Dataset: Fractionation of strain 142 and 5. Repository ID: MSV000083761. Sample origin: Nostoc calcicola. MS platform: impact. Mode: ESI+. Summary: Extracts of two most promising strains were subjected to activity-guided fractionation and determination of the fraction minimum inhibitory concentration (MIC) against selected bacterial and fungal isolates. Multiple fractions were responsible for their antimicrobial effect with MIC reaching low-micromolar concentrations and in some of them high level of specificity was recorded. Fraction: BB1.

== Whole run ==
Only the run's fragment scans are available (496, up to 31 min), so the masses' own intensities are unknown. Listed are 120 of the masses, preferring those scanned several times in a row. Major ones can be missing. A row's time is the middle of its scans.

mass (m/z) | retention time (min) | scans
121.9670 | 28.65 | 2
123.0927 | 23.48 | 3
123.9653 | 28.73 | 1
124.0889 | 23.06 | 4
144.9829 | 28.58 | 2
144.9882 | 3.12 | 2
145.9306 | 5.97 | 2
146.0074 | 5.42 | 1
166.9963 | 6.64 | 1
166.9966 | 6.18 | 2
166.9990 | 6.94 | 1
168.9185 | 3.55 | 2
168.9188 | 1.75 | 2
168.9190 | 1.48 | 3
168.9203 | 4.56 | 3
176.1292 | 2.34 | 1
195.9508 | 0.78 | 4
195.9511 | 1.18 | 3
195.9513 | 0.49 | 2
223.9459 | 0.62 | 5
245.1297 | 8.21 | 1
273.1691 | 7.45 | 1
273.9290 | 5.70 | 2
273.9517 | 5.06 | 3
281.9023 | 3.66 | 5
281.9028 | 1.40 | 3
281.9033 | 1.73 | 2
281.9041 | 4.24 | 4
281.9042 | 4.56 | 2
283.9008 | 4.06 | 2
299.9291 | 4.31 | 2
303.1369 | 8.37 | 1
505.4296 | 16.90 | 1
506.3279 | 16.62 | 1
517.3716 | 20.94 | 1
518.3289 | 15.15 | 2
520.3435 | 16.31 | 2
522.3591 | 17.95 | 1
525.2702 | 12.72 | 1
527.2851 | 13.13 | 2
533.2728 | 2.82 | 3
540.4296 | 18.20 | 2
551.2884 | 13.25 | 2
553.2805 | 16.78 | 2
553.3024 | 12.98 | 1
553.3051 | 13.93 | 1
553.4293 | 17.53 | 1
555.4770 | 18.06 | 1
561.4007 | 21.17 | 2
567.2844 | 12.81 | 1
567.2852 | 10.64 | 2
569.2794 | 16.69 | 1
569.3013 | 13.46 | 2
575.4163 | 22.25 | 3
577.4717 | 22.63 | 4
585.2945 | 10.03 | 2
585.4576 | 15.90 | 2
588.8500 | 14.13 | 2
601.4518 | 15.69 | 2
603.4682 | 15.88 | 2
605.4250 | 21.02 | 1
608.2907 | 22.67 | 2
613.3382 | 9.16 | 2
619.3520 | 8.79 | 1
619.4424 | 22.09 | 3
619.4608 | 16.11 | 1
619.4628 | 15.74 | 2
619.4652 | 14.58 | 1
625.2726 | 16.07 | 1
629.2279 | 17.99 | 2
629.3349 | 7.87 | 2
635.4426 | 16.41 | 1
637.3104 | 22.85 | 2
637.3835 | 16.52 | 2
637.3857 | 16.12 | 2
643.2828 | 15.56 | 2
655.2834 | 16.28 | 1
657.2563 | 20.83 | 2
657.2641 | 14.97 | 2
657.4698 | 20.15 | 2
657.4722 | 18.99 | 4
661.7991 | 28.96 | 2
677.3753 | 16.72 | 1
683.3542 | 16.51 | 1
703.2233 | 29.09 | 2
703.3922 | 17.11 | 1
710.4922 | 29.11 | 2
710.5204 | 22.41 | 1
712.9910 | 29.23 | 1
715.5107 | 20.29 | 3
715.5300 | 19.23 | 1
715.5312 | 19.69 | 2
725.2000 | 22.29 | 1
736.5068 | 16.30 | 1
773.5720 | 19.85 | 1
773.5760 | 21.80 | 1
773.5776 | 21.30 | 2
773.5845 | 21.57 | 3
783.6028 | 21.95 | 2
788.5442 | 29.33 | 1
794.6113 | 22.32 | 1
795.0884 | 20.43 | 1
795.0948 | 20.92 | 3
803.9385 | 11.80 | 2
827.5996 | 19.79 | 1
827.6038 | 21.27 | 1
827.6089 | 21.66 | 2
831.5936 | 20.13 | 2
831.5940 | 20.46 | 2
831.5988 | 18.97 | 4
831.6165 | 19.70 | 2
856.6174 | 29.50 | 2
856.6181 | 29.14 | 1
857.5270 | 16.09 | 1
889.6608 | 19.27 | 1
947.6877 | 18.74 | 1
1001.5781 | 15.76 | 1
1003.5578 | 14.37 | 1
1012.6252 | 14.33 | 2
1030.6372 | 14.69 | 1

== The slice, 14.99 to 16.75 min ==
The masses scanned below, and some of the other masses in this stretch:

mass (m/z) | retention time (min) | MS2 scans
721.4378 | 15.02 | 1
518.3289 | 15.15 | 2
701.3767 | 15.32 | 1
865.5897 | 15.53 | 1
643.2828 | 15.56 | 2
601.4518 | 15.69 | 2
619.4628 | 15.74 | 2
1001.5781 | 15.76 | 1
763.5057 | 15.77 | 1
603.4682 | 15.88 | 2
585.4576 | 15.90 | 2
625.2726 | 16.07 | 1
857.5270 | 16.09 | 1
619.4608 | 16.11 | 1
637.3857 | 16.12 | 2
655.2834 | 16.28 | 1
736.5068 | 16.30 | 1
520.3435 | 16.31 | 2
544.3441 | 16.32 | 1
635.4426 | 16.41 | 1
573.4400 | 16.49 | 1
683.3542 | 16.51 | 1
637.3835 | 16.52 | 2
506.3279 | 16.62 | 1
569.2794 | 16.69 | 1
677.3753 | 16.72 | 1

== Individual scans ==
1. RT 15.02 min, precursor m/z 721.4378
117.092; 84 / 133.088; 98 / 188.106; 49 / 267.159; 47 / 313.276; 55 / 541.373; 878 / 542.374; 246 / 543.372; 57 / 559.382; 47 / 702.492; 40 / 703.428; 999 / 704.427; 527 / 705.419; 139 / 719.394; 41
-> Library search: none. Ranked ion formulas (unconfirmed): C43H61O9+ 0.75. The first would be C43H60O9 as [M+H]+. Under C43H61O9+: fragment formulas: 703.428 C43H59O8+, 559.382 C37H51O4+, 313.276 C19H37O3+, 267.159 C15H23O4+, 117.092 C6H13O2+. Mass differences fit H2O to 703.428, C6H12O6 to 541.373.

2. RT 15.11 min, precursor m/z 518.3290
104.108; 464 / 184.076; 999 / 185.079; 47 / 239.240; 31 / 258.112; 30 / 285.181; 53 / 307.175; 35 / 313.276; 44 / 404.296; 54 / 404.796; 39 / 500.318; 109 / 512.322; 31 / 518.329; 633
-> LPC 18:3, C26H48NO7P, [M+H]+; lysophosphatidylcholine by its class-specific fragments.
Peak formulas, by exact mass:
518.329: C26H49NO7P+ precursor
500.318: C26H47NO6P+ (loss of H2O)
404.296: C21H43NO4P+ (loss of C5H6O3)
313.276: C19H37O3+
104.108: C5H14NO+

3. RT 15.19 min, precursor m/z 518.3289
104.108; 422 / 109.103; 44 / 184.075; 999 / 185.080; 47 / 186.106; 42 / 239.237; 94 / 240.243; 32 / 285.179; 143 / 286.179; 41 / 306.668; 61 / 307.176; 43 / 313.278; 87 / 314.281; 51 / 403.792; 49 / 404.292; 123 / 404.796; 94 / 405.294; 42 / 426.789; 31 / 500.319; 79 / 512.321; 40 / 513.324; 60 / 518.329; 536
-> Fragments are those of a lysophosphatidylcholine. Mass fits LPC 18:3, C26H48NO7P, as [M+H]+. Double-bond position and branching are not determined.
Peak formulas, by exact mass:
518.329: C26H49NO7P+ precursor
500.319: C26H47NO6P+ (loss of H2O)
404.292: C21H43NO4P+ (loss of C5H6O3)
313.278: C19H37O3+
286.179: C11H29NO5P+
239.237: C16H31O+
184.075: C5H15NO4P+
109.103: C8H13+
104.108: C5H14NO+

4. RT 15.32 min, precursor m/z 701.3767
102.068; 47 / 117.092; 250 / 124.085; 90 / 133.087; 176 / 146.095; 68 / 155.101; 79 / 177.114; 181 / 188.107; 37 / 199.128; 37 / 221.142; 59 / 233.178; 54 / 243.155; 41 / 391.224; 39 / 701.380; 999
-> Formula only (level 4): C41H45FN8O2, [M+H]+.
Peak formulas, by exact mass:
701.380: C41H46FN8O2+ precursor
146.095: C5H12N3O2+
117.092: C6H13O2+
102.068: C3H8N3O+

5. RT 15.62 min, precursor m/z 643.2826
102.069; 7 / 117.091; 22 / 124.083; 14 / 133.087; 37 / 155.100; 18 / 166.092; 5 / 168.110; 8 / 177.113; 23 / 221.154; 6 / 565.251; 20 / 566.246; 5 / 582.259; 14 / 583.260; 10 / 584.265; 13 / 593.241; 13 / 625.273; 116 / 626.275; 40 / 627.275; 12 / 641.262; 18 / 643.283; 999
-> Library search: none. No confident formula. Mass differences fit H2O to 625.273.

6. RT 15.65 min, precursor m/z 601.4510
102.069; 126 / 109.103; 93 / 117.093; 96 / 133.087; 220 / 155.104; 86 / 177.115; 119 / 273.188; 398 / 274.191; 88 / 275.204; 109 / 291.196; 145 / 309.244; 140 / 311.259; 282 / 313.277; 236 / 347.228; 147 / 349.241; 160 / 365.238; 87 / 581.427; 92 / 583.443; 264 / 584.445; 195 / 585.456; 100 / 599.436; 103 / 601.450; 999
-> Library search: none. Ranked ion formulas (unconfirmed): C37H61O6+ 0.89. The first would be C37H60O6 as [M+H]+. Under C37H61O6+: fragment formulas: 583.443 C37H59O5+, 365.238 C21H33O5+, 349.241 C21H33O4+, 347.228 C21H31O4+, 313.277 C19H37O3+, 311.259 C19H35O3+, 309.244 C19H33O3+, 291.196 C18H27O3+, 275.204 C18H27O2+, 273.188 C18H25O2+, 117.093 C6H13O2+, 109.103 C8H13+. Mass differences fit H2O to 583.443.

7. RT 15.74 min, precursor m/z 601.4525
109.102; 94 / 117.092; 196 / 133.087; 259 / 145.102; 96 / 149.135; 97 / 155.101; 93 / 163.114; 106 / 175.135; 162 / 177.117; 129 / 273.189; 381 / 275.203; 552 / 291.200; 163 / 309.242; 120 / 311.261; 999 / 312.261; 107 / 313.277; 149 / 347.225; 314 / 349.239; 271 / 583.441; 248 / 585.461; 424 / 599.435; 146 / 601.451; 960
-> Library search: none. Ranked ion formulas (unconfirmed): C37H61O6+ 0.86. The first would be C37H60O6 as [M+H]+. Under C37H61O6+: peaks explained: 583.441 C37H59O5+, 349.239 C21H33O4+, 347.225 C21H31O4+, 313.277 C19H37O3+, 311.261 C19H35O3+, 309.242 C19H33O3+, 291.200 C18H27O3+, 275.203 C18H27O2+, 273.189 C18H25O2+, 163.114 C11H15O+, 149.135 C11H17+, 145.102 C11H13+, 117.092 C6H13O2+, 109.102 C8H13+. Mass differences fit H2O to 583.441.

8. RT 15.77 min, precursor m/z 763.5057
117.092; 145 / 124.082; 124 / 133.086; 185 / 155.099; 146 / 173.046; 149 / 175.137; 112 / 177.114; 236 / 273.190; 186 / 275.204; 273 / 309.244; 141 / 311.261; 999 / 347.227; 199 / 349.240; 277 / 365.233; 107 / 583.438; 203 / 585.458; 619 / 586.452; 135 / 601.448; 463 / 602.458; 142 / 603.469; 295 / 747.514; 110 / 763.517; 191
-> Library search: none. No confident formula. Mass differences fit C6H10O5 to 601.448, C6H12O6 to 583.438.

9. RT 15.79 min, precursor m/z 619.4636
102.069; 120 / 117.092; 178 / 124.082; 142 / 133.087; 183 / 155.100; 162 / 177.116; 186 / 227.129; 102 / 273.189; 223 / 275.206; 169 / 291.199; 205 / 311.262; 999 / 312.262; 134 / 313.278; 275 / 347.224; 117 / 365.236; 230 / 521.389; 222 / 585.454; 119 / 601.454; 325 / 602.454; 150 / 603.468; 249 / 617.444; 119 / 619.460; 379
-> Ion formula probably C37H63O7+. (p = 0.56).
Peak formulas, by exact mass:
619.460: C37H63O7+ precursor
601.454: C37H61O6+ (loss of H2O)
521.389: C31H53O6+ (loss of C6H10O)
365.236: C21H33O5+
347.224: C21H31O4+
313.278: C19H37O3+
311.262: C19H35O3+
291.199: C18H27O3+
275.206: C18H27O2+
273.189: C18H25O2+
227.129: C12H19O4+
117.092: C6H13O2+

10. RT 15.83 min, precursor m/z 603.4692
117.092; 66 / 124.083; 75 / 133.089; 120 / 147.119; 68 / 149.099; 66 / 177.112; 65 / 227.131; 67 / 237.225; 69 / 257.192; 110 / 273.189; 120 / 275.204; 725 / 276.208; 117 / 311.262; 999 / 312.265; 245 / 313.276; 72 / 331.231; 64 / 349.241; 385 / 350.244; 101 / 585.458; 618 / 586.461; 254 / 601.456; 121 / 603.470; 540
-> Ion formula probably C37H63O6+.
Peak formulas, by exact mass:
603.470: C37H63O6+ precursor
585.458: C37H61O5+ (loss of H2O)
349.241: C21H33O4+
331.231: C21H31O3+
313.276: C19H37O3+
311.262: C19H35O3+
275.204: C18H27O2+
273.189: C18H25O2+
257.192: C18H25O+
237.225: C16H29O+
227.131: C12H19O4+
149.099: C10H13O+
147.119: C11H15+
117.092: C6H13O2+

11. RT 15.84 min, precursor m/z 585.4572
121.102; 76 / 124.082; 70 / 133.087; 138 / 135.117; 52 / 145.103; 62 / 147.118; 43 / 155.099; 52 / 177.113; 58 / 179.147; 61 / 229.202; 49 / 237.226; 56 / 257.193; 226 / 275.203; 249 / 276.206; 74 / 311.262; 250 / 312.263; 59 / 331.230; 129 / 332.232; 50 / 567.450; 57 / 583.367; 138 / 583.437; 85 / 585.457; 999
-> Ion formula probably C37H61O5+.
Peak formulas, by exact mass:
585.457: C37H61O5+ precursor
567.450: C37H59O4+ (loss of H2O)
331.230: C21H31O3+
311.262: C19H35O3+
275.203: C18H27O2+
257.193: C18H25O+
237.226: C16H29O+
147.118: C11H15+
145.103: C11H13+
135.117: C10H15+
121.102: C9H13+

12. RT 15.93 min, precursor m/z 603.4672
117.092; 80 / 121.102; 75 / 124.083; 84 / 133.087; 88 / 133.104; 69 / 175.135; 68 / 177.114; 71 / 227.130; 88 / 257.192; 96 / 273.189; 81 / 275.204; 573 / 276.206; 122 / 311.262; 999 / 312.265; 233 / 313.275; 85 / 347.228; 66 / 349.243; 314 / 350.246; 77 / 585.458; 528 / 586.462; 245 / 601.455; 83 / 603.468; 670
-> Ion formula probably C37H63O6+. (p = 0.69).
Peak formulas, by exact mass:
603.468: C37H63O6+ precursor
585.458: C37H61O5+ (loss of H2O)
349.243: C21H33O4+
347.228: C21H31O4+
313.275: C19H37O3+
311.262: C19H35O3+
275.204: C18H27O2+
273.189: C18H25O2+
257.192: C18H25O+
227.130: C12H19O4+
121.102: C9H13+
117.092: C6H13O2+

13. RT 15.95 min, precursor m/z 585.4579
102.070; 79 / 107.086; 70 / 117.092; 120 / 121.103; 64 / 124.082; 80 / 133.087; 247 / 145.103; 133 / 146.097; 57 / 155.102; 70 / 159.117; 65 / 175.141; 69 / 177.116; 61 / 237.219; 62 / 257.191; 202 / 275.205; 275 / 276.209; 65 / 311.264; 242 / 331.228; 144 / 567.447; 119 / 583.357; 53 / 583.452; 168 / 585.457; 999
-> Ion formula probably C37H61O5+.
Peak formulas, by exact mass:
585.457: C37H61O5+ precursor
567.447: C37H59O4+ (loss of H2O)
331.228: C21H31O3+
311.264: C19H35O3+
275.205: C18H27O2+
257.191: C18H25O+
159.117: C12H15+
145.103: C11H13+
121.103: C9H13+
117.092: C6H13O2+
107.086: C8H11+

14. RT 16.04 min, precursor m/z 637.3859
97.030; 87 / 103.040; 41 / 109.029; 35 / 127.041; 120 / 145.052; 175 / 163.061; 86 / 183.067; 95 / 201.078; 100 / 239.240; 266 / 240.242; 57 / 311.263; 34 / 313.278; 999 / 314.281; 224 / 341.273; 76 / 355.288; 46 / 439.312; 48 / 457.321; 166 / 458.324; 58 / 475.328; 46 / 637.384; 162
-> Ion formula probably C31H57O13+.
Peak formulas, by exact mass:
637.384: C31H57O13+ precursor
475.328: C25H47O8+ (loss of C6H10O5)
457.321: C25H45O7+ (loss of C6H12O6)
439.312: C25H43O6+ (loss of C6H14O7)
355.288: C21H39O4+
341.273: C20H37O4+
313.278: C19H37O3+
239.240: C16H31O+
201.078: C9H13O5+
183.067: C9H11O4+
163.061: C6H11O5+
145.052: C6H9O4+
127.041: C6H7O3+
103.040: C4H7O3+
97.030: C5H5O2+

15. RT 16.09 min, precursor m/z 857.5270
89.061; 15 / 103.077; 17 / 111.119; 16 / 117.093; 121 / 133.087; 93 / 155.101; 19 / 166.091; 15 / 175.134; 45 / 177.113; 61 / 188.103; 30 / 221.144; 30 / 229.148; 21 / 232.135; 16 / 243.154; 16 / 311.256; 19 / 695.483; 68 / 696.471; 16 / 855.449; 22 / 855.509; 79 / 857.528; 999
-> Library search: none. No confident formula. Fragments with one fitting formula: 111.119 C8H15+, 89.061 C4H9O2+.

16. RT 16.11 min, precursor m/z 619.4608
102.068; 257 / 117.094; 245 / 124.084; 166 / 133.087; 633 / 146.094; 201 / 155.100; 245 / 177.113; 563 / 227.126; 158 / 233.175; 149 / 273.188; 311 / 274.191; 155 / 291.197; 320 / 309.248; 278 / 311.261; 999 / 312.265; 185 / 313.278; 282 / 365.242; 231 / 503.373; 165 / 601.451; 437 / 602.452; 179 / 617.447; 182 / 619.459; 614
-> Ion formula probably C37H63O7+. (p = 0.56).
Peak formulas, by exact mass:
619.459: C37H63O7+ precursor
601.451: C37H61O6+ (loss of H2O)
503.373: C31H51O5+ (loss of C6H12O2)
313.278: C19H37O3+
311.261: C19H35O3+
309.248: C19H33O3+
291.197: C18H27O3+
273.188: C18H25O2+
117.094: C6H13O2+

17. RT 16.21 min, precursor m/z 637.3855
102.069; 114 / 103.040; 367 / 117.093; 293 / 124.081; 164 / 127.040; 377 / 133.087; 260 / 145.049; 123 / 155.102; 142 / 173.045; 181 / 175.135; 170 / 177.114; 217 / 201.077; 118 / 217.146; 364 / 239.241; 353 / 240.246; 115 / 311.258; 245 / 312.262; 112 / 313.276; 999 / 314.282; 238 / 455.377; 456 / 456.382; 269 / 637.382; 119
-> Ion formula probably C31H57O13+. (p = 0.58).
Peak formulas, by exact mass:
637.382: C31H57O13+ precursor
455.377: C27H51O5+ (loss of C4H6O8)
313.276: C19H37O3+
311.258: C19H35O3+
239.241: C16H31O+
217.146: C11H21O4+
201.077: C9H13O5+
173.045: C7H9O5+
145.049: C6H9O4+
127.040: C6H7O3+
117.093: C6H13O2+
103.040: C4H7O3+
Candidates for C31H56O13 [M+H]+, with the chance of each:
COC(=O)CCCCCCCC=CCCCCCCC(C)OC1OC(CO)C(O)C(O)C1OC1OC(CO)C(O)C(O)C1O: 32%
COC(=O)CCCCCCCC=CCCCCCCCCOC1OC(CO)C(O)C(O)C1OC1OC(CO)C(O)C(O)C1O: 12%
other: 56%

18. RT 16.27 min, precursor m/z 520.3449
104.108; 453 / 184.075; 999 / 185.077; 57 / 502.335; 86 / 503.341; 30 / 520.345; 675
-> Level 3: LPC 18:2 | C26H50NO7P | [M+H]+.
Peak formulas, by exact mass:
520.345: C26H51NO7P+ precursor
502.335: C26H49NO6P+ (loss of H2O)
104.108: C5H14NO+

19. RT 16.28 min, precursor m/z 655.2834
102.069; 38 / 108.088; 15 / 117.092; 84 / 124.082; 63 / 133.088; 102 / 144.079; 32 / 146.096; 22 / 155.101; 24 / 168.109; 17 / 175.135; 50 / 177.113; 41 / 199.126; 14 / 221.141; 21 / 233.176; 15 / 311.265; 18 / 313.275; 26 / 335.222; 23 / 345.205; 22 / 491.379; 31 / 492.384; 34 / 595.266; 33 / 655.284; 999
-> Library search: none. No confident formula. Mass differences fit C2H4O2 to 595.266.

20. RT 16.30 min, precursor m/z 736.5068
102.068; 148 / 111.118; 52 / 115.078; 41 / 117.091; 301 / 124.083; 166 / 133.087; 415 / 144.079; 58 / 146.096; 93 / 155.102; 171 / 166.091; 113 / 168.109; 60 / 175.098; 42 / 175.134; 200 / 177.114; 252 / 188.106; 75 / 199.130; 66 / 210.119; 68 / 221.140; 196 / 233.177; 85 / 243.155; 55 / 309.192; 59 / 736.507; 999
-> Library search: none. No confident formula. Fragments with one fitting formula: 115.078 C6H11O2+, 111.118 C8H15+.

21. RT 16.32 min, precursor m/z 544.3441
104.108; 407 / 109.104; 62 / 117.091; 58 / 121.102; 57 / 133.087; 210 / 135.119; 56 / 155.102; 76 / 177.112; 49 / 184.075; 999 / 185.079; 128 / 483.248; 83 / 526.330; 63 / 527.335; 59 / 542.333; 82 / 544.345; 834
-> lysophosphatidylcholine; LPC 20:4; C28H50NO7P; [M+H]+.
Peak formulas, by exact mass:
544.345: C28H51NO7P+ precursor
526.330: C28H49NO6P+ (loss of H2O)
184.075: C5H15NO4P+
135.119: C10H15+
121.102: C9H13+
117.091: C6H13O2+
109.104: C8H13+
104.108: C5H14NO+

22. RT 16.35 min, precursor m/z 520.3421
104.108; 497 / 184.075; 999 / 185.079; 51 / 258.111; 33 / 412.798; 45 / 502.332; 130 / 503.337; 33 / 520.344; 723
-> LPC 18:2, C26H50NO7P, [M+H]+; lysophosphatidylcholine by its class-specific fragments.
Peak formulas, by exact mass:
520.344: C26H51NO7P+ precursor
502.332: C26H49NO6P+ (loss of H2O)
184.075: C5H15NO4P+
104.108: C5H14NO+

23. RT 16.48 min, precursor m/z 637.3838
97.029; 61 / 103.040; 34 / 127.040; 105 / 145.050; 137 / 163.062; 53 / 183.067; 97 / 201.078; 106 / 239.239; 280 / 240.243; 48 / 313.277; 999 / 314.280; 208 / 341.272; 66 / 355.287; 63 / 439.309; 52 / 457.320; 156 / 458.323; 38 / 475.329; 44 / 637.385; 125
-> Ion formula probably C31H57O13+.
Peak formulas, by exact mass:
637.385: C31H57O13+ precursor
475.329: C25H47O8+ (loss of C6H10O5)
457.320: C25H45O7+ (loss of C6H12O6)
439.309: C25H43O6+ (loss of C6H14O7)
355.287: C21H39O4+
341.272: C20H37O4+
313.277: C19H37O3+
239.239: C16H31O+
201.078: C9H13O5+
183.067: C9H11O4+
163.062: C6H11O5+
145.050: C6H9O4+
127.040: C6H7O3+
97.029: C5H5O2+

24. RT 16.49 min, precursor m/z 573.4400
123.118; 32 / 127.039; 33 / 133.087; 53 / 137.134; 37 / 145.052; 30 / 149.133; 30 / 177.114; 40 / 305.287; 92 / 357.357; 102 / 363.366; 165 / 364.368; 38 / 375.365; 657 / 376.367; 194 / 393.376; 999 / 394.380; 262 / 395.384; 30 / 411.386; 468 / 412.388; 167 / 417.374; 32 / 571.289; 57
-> Ion formula probably C32H61O8+. (p = 0.80).
Peak formulas, by exact mass:
411.386: C26H51O3+ (loss of C6H10O5)
393.376: C26H49O2+ (loss of C6H12O6)
375.365: C26H47O+ (loss of C6H14O7)
363.366: C25H47O+
305.287: C21H37O+

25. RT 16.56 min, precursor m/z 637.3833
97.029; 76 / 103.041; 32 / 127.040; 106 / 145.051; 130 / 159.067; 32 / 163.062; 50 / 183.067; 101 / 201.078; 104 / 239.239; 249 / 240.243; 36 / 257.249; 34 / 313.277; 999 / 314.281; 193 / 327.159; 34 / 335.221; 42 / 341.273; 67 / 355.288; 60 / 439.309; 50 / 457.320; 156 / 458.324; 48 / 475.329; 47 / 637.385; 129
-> Ion formula probably C31H57O13+.
Peak formulas, by exact mass:
637.385: C31H57O13+ precursor
475.329: C25H47O8+ (loss of C6H10O5)
457.320: C25H45O7+ (loss of C6H12O6)
439.309: C25H43O6+ (loss of C6H14O7)
355.288: C21H39O4+
341.273: C20H37O4+
335.221: C20H31O4+
313.277: C19H37O3+
239.239: C16H31O+
201.078: C9H13O5+
183.067: C9H11O4+
163.062: C6H11O5+
145.051: C6H9O4+
127.040: C6H7O3+
97.029: C5H5O2+

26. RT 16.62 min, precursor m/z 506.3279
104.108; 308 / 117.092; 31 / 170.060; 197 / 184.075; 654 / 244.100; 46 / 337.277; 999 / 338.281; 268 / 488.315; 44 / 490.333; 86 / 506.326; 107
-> Fragments are those of a lysophosphatidylcholine. Mass fits LPC 17:2, C25H48NO7P, as [M+H]+. Double-bond position and branching are not determined.
Peak formulas, by exact mass:
506.326: C25H49NO7P+ precursor
488.315: C25H47NO6P+ (loss of H2O)
337.277: C21H37O3+ (loss of C4H12NO4P)
244.100: C14H14NO3+
184.075: C5H15NO4P+
170.060: C4H13NO4P+
104.108: C5H14NO+

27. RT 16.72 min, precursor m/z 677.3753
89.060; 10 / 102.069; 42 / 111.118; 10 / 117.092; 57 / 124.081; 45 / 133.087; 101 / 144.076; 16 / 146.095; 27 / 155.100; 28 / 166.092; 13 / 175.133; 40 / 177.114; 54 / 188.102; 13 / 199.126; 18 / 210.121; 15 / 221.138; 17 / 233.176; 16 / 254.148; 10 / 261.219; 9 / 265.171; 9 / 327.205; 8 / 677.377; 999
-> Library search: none. No confident formula. Fragments with one fitting formula: 111.118 C8H15+, 89.060 C4H9O2+.

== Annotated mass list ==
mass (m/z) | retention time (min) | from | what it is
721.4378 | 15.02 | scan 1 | unlabelled
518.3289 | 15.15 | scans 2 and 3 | LPC 18:3, C26H48NO7P [M+H]+
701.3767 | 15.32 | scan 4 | probably C41H45FN8O2 [M+H]+
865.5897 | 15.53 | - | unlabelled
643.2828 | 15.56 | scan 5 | unlabelled
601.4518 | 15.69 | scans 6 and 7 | unlabelled
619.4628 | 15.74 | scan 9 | tentatively C37H63O7+
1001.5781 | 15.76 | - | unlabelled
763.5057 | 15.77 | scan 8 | unlabelled
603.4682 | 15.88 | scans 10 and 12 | tentatively C37H63O6+
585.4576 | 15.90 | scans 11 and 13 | tentatively C37H61O5+
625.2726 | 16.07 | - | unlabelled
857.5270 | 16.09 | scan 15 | unlabelled
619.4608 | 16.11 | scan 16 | tentatively C37H63O7+
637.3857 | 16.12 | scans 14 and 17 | tentatively C31H57O13+
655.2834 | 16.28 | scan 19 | unlabelled
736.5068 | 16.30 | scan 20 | unlabelled
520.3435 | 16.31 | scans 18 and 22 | LPC 18:2, C26H50NO7P [M+H]+
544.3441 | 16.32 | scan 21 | LPC 20:4, C28H50NO7P [M+H]+
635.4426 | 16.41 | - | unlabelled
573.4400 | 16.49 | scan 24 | tentatively C32H61O8+
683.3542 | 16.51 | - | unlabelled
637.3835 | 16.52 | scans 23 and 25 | tentatively C31H57O13+
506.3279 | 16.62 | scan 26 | LPC 17:2, C25H48NO7P [M+H]+
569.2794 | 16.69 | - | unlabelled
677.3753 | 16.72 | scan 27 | unlabelled